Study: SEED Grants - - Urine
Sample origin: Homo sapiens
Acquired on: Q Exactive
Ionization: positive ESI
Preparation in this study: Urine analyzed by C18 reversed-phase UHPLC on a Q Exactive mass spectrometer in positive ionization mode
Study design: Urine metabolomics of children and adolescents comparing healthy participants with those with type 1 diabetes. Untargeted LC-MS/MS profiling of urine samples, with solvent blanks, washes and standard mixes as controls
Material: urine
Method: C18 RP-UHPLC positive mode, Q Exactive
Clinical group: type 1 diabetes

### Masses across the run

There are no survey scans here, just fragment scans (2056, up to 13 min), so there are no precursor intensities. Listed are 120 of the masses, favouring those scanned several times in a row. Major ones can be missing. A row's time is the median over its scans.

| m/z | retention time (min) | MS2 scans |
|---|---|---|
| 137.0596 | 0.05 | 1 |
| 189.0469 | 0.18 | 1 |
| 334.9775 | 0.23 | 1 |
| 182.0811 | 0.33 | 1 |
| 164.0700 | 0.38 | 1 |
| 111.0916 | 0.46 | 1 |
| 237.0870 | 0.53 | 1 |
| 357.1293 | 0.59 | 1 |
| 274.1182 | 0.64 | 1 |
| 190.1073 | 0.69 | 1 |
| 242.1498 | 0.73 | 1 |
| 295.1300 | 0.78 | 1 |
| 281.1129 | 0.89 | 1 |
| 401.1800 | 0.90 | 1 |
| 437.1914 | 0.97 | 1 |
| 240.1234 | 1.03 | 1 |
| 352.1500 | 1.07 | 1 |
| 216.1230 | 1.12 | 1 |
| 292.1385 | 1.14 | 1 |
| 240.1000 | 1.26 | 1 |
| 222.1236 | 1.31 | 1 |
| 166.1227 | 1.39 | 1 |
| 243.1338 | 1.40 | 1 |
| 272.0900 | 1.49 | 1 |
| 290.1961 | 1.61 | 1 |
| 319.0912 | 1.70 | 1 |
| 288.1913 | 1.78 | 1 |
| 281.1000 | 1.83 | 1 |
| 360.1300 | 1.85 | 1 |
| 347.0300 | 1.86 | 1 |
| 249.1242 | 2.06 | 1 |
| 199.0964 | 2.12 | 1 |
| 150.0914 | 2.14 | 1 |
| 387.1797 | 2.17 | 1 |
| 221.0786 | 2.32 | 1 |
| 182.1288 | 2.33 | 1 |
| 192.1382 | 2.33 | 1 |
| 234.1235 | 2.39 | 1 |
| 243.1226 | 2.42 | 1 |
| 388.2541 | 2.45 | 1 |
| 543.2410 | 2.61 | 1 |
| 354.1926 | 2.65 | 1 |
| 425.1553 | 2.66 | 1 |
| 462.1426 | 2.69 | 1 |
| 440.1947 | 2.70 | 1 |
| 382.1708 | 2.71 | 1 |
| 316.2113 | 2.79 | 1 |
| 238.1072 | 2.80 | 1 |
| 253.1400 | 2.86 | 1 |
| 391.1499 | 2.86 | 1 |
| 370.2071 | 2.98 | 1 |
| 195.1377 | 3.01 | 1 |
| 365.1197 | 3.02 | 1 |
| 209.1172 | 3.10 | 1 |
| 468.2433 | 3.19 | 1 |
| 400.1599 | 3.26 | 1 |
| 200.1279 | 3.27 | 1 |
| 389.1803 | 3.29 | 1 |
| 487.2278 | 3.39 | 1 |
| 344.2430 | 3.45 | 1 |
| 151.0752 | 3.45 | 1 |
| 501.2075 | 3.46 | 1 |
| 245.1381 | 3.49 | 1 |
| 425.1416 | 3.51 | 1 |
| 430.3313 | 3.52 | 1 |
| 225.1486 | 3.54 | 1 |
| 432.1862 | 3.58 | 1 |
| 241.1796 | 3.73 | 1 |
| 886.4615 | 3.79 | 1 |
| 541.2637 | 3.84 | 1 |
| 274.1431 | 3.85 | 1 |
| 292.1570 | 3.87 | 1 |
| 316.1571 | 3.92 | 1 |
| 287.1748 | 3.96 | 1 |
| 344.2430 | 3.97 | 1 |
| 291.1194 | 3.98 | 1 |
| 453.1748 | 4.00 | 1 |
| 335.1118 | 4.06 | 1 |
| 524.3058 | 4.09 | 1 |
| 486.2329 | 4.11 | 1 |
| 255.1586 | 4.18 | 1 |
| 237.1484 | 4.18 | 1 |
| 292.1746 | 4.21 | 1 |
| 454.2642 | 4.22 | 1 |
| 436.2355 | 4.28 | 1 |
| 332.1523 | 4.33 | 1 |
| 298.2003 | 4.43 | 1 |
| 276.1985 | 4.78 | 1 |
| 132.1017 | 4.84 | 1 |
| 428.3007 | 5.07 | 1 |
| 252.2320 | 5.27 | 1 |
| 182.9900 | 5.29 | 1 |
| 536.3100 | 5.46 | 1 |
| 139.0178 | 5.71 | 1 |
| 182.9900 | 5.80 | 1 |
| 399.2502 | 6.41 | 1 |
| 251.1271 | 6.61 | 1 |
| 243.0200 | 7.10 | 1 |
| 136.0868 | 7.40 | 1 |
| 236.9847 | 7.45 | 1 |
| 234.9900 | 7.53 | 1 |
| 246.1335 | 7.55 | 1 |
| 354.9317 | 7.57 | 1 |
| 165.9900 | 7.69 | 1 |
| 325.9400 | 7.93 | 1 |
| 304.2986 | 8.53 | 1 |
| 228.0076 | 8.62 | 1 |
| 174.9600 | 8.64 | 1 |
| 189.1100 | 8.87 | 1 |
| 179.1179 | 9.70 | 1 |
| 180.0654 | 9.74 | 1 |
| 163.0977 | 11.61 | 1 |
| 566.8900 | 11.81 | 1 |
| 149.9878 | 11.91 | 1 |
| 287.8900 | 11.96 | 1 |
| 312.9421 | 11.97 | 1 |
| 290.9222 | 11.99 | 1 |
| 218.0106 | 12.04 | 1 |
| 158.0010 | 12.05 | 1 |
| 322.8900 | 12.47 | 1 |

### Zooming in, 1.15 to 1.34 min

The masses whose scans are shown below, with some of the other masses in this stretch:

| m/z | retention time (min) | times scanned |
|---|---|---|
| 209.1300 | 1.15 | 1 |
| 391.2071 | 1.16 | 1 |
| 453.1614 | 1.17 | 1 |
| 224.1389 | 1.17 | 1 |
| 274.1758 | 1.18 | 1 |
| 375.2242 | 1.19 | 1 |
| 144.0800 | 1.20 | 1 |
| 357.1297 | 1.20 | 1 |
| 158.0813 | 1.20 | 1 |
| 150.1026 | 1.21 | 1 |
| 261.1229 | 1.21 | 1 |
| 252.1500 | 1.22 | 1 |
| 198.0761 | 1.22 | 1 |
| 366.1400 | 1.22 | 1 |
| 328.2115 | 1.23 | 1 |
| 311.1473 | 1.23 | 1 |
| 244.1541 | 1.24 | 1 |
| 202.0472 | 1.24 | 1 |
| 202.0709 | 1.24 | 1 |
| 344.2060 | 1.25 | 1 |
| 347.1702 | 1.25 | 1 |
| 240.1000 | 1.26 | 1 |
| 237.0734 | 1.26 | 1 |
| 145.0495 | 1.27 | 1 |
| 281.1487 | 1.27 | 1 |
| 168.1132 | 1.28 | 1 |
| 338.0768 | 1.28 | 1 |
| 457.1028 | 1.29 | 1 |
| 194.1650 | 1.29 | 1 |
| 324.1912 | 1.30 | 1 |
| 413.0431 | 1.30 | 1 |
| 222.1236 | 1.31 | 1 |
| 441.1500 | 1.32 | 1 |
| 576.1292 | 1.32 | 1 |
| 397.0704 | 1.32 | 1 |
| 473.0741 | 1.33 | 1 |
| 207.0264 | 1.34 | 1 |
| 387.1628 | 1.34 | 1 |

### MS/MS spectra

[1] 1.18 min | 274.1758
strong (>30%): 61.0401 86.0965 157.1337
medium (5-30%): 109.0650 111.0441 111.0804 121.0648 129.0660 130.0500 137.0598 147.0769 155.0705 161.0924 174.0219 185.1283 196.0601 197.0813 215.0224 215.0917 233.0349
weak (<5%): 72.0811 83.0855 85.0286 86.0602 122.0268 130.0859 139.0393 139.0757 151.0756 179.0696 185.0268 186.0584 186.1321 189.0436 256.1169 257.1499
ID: Ion formula C12H24N3O4+; adduct and structure open. Another ion of the same compound would help confirm this.
Peaks:
m/z 185.1283 C9H17N2O2+
m/z 161.0924 C6H13N2O3+
m/z 157.1337 C8H17N2O+
m/z 155.0705 C8H11O3+
m/z 151.0756 C9H11O2+
m/z 147.0769 C5H11N2O3+
m/z 139.0393 C7H7O3+
m/z 137.0598 C8H9O2+
m/z 130.0500 C5H8NO3+
m/z 129.0660 C5H9N2O2+
m/z 121.0648 C8H9O+
m/z 111.0804 C7H11O+
m/z 111.0441 C6H7O2+
m/z 109.0650 C7H9O+
m/z 86.0965 C5H12N+
m/z 86.0602 C4H8NO+

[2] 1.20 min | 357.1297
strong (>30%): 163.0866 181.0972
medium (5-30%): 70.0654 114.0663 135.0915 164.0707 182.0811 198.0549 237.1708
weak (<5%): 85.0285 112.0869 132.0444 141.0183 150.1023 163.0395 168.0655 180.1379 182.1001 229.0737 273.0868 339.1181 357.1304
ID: Ion C15H21N2O8+, likely [M+NH4]+ of C15H17NO8; structure open. A better scan would help confirm this.
Structure candidates for C15H17NO8 [M+NH4]+, most likely first:
0.09 6-Hydroxy-5-methoxyindole glucuronide, COc1cc2cc[nH]c2cc1OC1OC(C(=O)O)C(O)C(O)C1O
0.03 5-Hydroxy-6-methoxyindole glucuronide, COc1cc2[nH]ccc2cc1OC1OC(C(=O)O)C(O)C(O)C1O
0.88 other
Peaks:
m/z 357.1304 C15H21N2O8+ (precursor)
m/z 273.0868 C14H13N2O4+
m/z 198.0549 C12H8NO2+
m/z 182.0811 C9H12NO3+
m/z 181.0972 C9H13N2O2+
m/z 168.0655 C8H10NO3+
m/z 164.0707 C9H10NO2+
m/z 163.0866 C9H11N2O+
m/z 135.0915 C8H11N2+
m/z 132.0444 C8H6NO+
m/z 70.0654 C4H8N+

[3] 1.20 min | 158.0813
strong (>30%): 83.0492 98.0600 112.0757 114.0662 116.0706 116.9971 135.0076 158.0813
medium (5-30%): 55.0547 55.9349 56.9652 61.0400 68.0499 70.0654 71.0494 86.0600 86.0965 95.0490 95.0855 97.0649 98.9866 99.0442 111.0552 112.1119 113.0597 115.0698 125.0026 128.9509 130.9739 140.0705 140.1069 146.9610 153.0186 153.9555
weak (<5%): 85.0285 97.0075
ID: Ion C7H12NO3+, likely [M+H]+ of C7H11NO3; structure open.

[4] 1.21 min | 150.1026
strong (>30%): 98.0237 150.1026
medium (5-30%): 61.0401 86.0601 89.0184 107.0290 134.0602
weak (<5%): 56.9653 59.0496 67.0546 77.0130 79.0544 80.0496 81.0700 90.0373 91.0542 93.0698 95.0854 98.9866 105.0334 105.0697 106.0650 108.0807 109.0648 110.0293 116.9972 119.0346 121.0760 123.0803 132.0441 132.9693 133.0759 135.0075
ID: Ion formula C8H12N3+; adduct and structure open. Another ion of the same compound would help confirm this.

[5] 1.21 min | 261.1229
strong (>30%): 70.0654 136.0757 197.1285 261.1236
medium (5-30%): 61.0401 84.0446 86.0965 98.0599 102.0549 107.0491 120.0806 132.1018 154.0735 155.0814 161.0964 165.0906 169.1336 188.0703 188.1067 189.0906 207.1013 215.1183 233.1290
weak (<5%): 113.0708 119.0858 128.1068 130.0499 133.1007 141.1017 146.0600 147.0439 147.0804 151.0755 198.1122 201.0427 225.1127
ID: Ion formula C14H17N2O3+; adduct and structure open. Class: Carboxylic acids and derivatives.
Peaks:
m/z 261.1236 C14H17N2O3+ (precursor)
m/z 233.1290 C13H17N2O2+
m/z 215.1183 C13H15N2O+
m/z 207.1013 C12H15O3+
m/z 189.0906 C12H13O2+
m/z 188.1067 C12H14NO+
m/z 188.0703 C11H10NO2+
m/z 165.0906 C10H13O2+
m/z 161.0964 C11H13O+
m/z 155.0814 C7H11N2O2+
m/z 154.0735 C7H10N2O2+•
m/z 151.0755 C9H11O2+
m/z 147.0804 C10H11O+
m/z 147.0439 C9H7O2+
m/z 146.0600 C9H8NO+
m/z 141.1017 C7H13N2O+
m/z 136.0757 C8H10NO+
m/z 133.1007 C10H13+
m/z 130.0499 C5H8NO3+
m/z 120.0806 C8H10N+
m/z 119.0858 C9H11+
m/z 113.0708 C5H9N2O+
m/z 107.0491 C7H7O+
m/z 102.0549 C4H8NO2+
m/z 98.0599 C5H8NO+
m/z 86.0965 C5H12N+
m/z 84.0446 C4H6NO+
m/z 70.0654 C4H8N+

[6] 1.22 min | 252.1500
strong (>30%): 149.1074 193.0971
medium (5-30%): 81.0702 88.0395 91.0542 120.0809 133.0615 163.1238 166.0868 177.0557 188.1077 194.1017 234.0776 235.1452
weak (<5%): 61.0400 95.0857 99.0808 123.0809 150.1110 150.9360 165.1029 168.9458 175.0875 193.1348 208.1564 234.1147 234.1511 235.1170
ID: Low-mass fragments fit 120.0809 C8H10N+, 91.0542 C7H7+, 81.0702 C6H9+.

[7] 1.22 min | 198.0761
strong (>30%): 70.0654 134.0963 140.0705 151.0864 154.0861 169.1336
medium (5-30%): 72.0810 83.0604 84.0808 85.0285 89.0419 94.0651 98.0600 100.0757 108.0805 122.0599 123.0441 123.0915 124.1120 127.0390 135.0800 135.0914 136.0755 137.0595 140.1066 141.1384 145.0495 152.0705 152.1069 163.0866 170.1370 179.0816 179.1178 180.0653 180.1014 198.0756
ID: Ion formula C9H12NO4+; adduct and structure open.
Peaks:
m/z 198.0756 C9H12NO4+ (precursor)
m/z 180.0653 C9H10NO3+
m/z 154.0861 C8H12NO2+
m/z 152.0705 C8H10NO2+
m/z 145.0495 C6H9O4+
m/z 140.0705 C7H10NO2+
m/z 137.0595 C8H9O2+
m/z 136.0755 C8H10NO+
m/z 127.0390 C6H7O3+
m/z 123.0441 C7H7O2+
m/z 122.0599 C7H8NO+
m/z 108.0805 C7H10N+
m/z 100.0757 C5H10NO+
m/z 98.0600 C5H8NO+
m/z 94.0651 C6H8N+
m/z 85.0285 C4H5O2+
m/z 84.0808 C5H10N+
m/z 70.0654 C4H8N+

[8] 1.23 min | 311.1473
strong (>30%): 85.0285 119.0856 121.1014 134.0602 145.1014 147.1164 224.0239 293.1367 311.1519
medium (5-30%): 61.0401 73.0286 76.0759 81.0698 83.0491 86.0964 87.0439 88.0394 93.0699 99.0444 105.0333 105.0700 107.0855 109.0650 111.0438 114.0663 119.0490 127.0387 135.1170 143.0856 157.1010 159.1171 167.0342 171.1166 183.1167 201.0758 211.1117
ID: Neutral losses: H2O to 293.1367. Low-mass fragments fit 171.1166 C13H15+, 159.1171 C12H15+, 157.1010 C12H13+, 147.1164 C11H15+, 145.1014 C11H13+, 143.0856 C11H11+, 135.1170 C10H15+, 127.0387 C6H7O3+, 121.1014 C9H13+, 119.0856 C9H11+, 114.0663 C4H8N3O+, 111.0438 C6H7O2+, 109.0650 C7H9O+, 107.0855 C8H11+, 105.0700 C8H9+, 99.0444 C5H7O2+, 93.0699 C7H9+, 88.0394 C3H6NO2+, 87.0439 C4H7O2+, 86.0964 C5H12N+, 85.0285 C4H5O2+, 83.0491 C5H7O+, 81.0698 C6H9+, 76.0759 C3H10NO+, 73.0286 C3H5O2+. Possible markers: 86.0964 (leucine or isoleucine immonium). Candidate ion formulas, none certain: C15H20N4NaO2+ 0.13.

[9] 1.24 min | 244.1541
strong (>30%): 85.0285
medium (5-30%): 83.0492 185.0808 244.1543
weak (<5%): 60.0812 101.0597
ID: Ion formula C12H22NO4+; adduct and structure open. Class: Fatty Acyls.
Peaks:
m/z 244.1543 C12H22NO4+ (precursor)
m/z 185.0808 C9H13O4+
m/z 101.0597 C5H9O2+
m/z 85.0285 C4H5O2+
m/z 83.0492 C5H7O+
m/z 60.0812 C3H10N+

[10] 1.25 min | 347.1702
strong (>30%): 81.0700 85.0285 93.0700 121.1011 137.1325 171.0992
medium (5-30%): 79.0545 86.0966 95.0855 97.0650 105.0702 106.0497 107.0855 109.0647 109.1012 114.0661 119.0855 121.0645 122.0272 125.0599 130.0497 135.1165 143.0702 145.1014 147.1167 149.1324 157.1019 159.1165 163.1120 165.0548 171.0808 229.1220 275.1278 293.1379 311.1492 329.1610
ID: Tentative composition C16H27O8+. Another ion of the same compound would help confirm this.
Peaks:
m/z 311.1492 C16H23O6+
m/z 293.1379 C16H21O5+
m/z 275.1278 C16H19O4+
m/z 229.1220 C15H17O2+
m/z 171.0808 C12H11O+
m/z 165.0548 C9H9O3+
m/z 163.1120 C11H15O+
m/z 159.1165 C12H15+
m/z 157.1019 C12H13+
m/z 149.1324 C11H17+
m/z 147.1167 C11H15+
m/z 145.1014 C11H13+
m/z 143.0702 C7H11O3+
m/z 137.1325 C10H17+
m/z 135.1165 C10H15+
m/z 125.0599 C7H9O2+
m/z 121.1011 C9H13+
m/z 121.0645 C8H9O+
m/z 119.0855 C9H11+
m/z 109.1012 C8H13+
m/z 109.0647 C7H9O+
m/z 107.0855 C8H11+
m/z 105.0702 C8H9+
m/z 97.0650 C6H9O+
m/z 95.0855 C7H11+
m/z 93.0700 C7H9+
m/z 85.0285 C4H5O2+
m/z 81.0700 C6H9+
m/z 79.0545 C6H7+

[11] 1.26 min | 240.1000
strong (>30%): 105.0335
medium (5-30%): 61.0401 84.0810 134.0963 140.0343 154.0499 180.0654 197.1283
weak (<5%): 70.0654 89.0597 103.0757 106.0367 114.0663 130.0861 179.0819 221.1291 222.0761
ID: Tentative composition C10H14N3O4+.
Peaks:
m/z 180.0654 C9H10NO3+
m/z 154.0499 C7H8NO3+
m/z 140.0343 C6H6NO3+
m/z 134.0963 C9H12N+
m/z 105.0335 C7H5O+
m/z 84.0810 C5H10N+

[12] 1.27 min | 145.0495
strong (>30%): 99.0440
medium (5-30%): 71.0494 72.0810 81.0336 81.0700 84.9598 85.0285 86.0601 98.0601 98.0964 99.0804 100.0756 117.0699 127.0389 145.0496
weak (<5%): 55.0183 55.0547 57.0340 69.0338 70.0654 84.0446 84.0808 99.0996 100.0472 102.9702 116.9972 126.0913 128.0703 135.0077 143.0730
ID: Ion formula C6H9O4+; adduct and structure open.
Peaks:
m/z 145.0496 C6H9O4+ (precursor)
m/z 127.0389 C6H7O3+
m/z 99.0440 C5H7O2+
m/z 85.0285 C4H5O2+
m/z 81.0336 C5H5O+
m/z 71.0494 C4H7O+
m/z 69.0338 C4H5O+
m/z 57.0340 C3H5O+

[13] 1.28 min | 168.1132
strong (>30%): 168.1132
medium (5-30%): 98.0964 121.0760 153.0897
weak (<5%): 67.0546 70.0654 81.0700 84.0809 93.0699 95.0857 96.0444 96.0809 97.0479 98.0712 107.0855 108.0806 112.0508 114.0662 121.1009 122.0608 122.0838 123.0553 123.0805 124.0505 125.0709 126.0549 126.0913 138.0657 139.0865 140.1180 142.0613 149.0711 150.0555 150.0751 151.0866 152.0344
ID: Ion formula C8H14N3O+; adduct and structure open.
Peaks:
m/z 168.1132 C8H14N3O+ (precursor)
m/z 153.0897 C7H11N3O+•
m/z 151.0866 C8H11N2O+
m/z 140.1180 C7H14N3+
m/z 139.0865 C7H11N2O+
m/z 138.0657 C6H8N3O+
m/z 126.0913 C7H12NO+
m/z 125.0709 C6H9N2O+
m/z 124.0505 C5H6N3O+
m/z 123.0553 C6H7N2O+
m/z 122.0608 C7H8NO+
m/z 121.0760 C7H9N2+
m/z 114.0662 C4H8N3O+
m/z 112.0508 C4H6N3O+
m/z 108.0806 C7H10N+
m/z 98.0964 C6H12N+
m/z 98.0712 C4H8N3+
m/z 96.0809 C6H10N+
m/z 96.0444 C5H6NO+
m/z 95.0857 C7H11+
m/z 93.0699 C7H9+
m/z 84.0809 C5H10N+
m/z 81.0700 C6H9+
m/z 70.0654 C4H8N+
m/z 67.0546 C5H7+

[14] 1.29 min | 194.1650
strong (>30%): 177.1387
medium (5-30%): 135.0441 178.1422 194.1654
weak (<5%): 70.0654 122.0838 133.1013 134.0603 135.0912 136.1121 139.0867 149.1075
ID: Ion C11H20N3+, likely [M+H]+ of C11H19N3; structure open. Class: Diazines.
Peaks:
m/z 194.1654 C11H20N3+ (precursor)
m/z 177.1387 C11H17N2+

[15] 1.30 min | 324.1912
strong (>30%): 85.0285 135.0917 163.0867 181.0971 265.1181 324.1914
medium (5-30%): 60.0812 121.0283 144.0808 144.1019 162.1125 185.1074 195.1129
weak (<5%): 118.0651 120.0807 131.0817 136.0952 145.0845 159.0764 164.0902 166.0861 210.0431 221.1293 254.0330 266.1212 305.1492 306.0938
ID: Tentative composition C16H26N3O4+.
Peaks:
m/z 324.1914 C16H26N3O4+ (precursor)
m/z 265.1181 C13H17N2O4+
m/z 195.1129 C10H15N2O2+
m/z 181.0971 C9H13N2O2+
m/z 166.0861 C9H12NO2+
m/z 163.0867 C9H11N2O+
m/z 162.1125 C7H16NO3+
m/z 144.1019 C7H14NO2+
m/z 144.0808 C10H10N+
m/z 135.0917 C8H11N2+
m/z 121.0283 C7H5O2+
m/z 120.0807 C8H10N+
m/z 85.0285 C4H5O2+
m/z 60.0812 C3H10N+

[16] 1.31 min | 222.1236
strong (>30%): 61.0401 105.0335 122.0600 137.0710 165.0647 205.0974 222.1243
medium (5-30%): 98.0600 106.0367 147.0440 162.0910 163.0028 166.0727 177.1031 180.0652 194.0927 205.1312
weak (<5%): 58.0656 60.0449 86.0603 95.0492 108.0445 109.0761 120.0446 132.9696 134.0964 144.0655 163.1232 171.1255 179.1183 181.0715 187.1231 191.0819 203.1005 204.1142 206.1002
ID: Ion C11H16N3O2+, likely [M+H]+ of C11H15N3O2; structure open.
Peaks:
m/z 222.1243 C11H16N3O2+ (precursor)
m/z 205.0974 C11H13N2O2+
m/z 194.0927 C9H12N3O2+
m/z 179.1183 C10H15N2O+
m/z 177.1031 C10H13N2O+
m/z 162.0910 C10H12NO+
m/z 147.0440 C9H7O2+
m/z 137.0710 C7H9N2O+
m/z 122.0600 C7H8NO+
m/z 120.0446 C7H6NO+
m/z 105.0335 C7H5O+
m/z 98.0600 C5H8NO+

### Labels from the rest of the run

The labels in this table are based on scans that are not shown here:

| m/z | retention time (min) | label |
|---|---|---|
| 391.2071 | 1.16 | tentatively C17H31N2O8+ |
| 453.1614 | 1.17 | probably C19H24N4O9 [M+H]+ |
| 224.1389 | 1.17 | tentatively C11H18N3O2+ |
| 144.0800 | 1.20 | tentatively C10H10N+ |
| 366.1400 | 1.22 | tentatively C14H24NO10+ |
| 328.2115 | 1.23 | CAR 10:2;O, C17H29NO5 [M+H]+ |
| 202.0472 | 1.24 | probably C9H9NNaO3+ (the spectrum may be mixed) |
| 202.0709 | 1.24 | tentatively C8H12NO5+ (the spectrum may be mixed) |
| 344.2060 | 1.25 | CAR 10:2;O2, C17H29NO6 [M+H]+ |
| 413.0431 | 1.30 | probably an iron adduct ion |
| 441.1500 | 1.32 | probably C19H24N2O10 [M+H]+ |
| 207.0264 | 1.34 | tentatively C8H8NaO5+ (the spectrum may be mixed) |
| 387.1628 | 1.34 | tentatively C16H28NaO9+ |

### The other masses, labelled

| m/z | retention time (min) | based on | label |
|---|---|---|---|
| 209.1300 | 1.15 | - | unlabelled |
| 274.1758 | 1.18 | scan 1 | probably C12H24N3O4+ |
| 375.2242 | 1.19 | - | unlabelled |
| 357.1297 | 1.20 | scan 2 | probably C15H17NO8 [M+NH4]+ |
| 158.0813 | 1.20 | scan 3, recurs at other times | probably C7H11NO3 [M+H]+ (perhaps background, or a peak's tail) |
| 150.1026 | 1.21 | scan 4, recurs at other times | probably C8H12N3+ (perhaps background, or a peak's tail) |
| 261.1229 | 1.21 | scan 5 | C14H17N2O3+ |
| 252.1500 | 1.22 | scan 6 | unlabelled |
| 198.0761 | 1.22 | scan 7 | C9H12NO4+ |
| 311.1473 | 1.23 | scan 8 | unlabelled |
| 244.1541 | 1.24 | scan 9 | C12H22NO4+ |
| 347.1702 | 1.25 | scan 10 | tentatively C16H27O8+ |
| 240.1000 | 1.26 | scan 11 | tentatively C10H14N3O4+ |
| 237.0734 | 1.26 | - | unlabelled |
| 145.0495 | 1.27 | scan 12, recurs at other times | C6H9O4+ (perhaps background, or a peak's tail) |
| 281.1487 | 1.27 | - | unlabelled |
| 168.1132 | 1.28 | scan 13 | C8H14N3O+ |
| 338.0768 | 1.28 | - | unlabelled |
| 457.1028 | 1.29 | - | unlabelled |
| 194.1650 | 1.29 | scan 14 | probably C11H19N3 [M+H]+ |
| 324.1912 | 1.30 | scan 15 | tentatively C16H26N3O4+ |
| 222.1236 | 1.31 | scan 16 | probably C11H15N3O2 [M+H]+ |
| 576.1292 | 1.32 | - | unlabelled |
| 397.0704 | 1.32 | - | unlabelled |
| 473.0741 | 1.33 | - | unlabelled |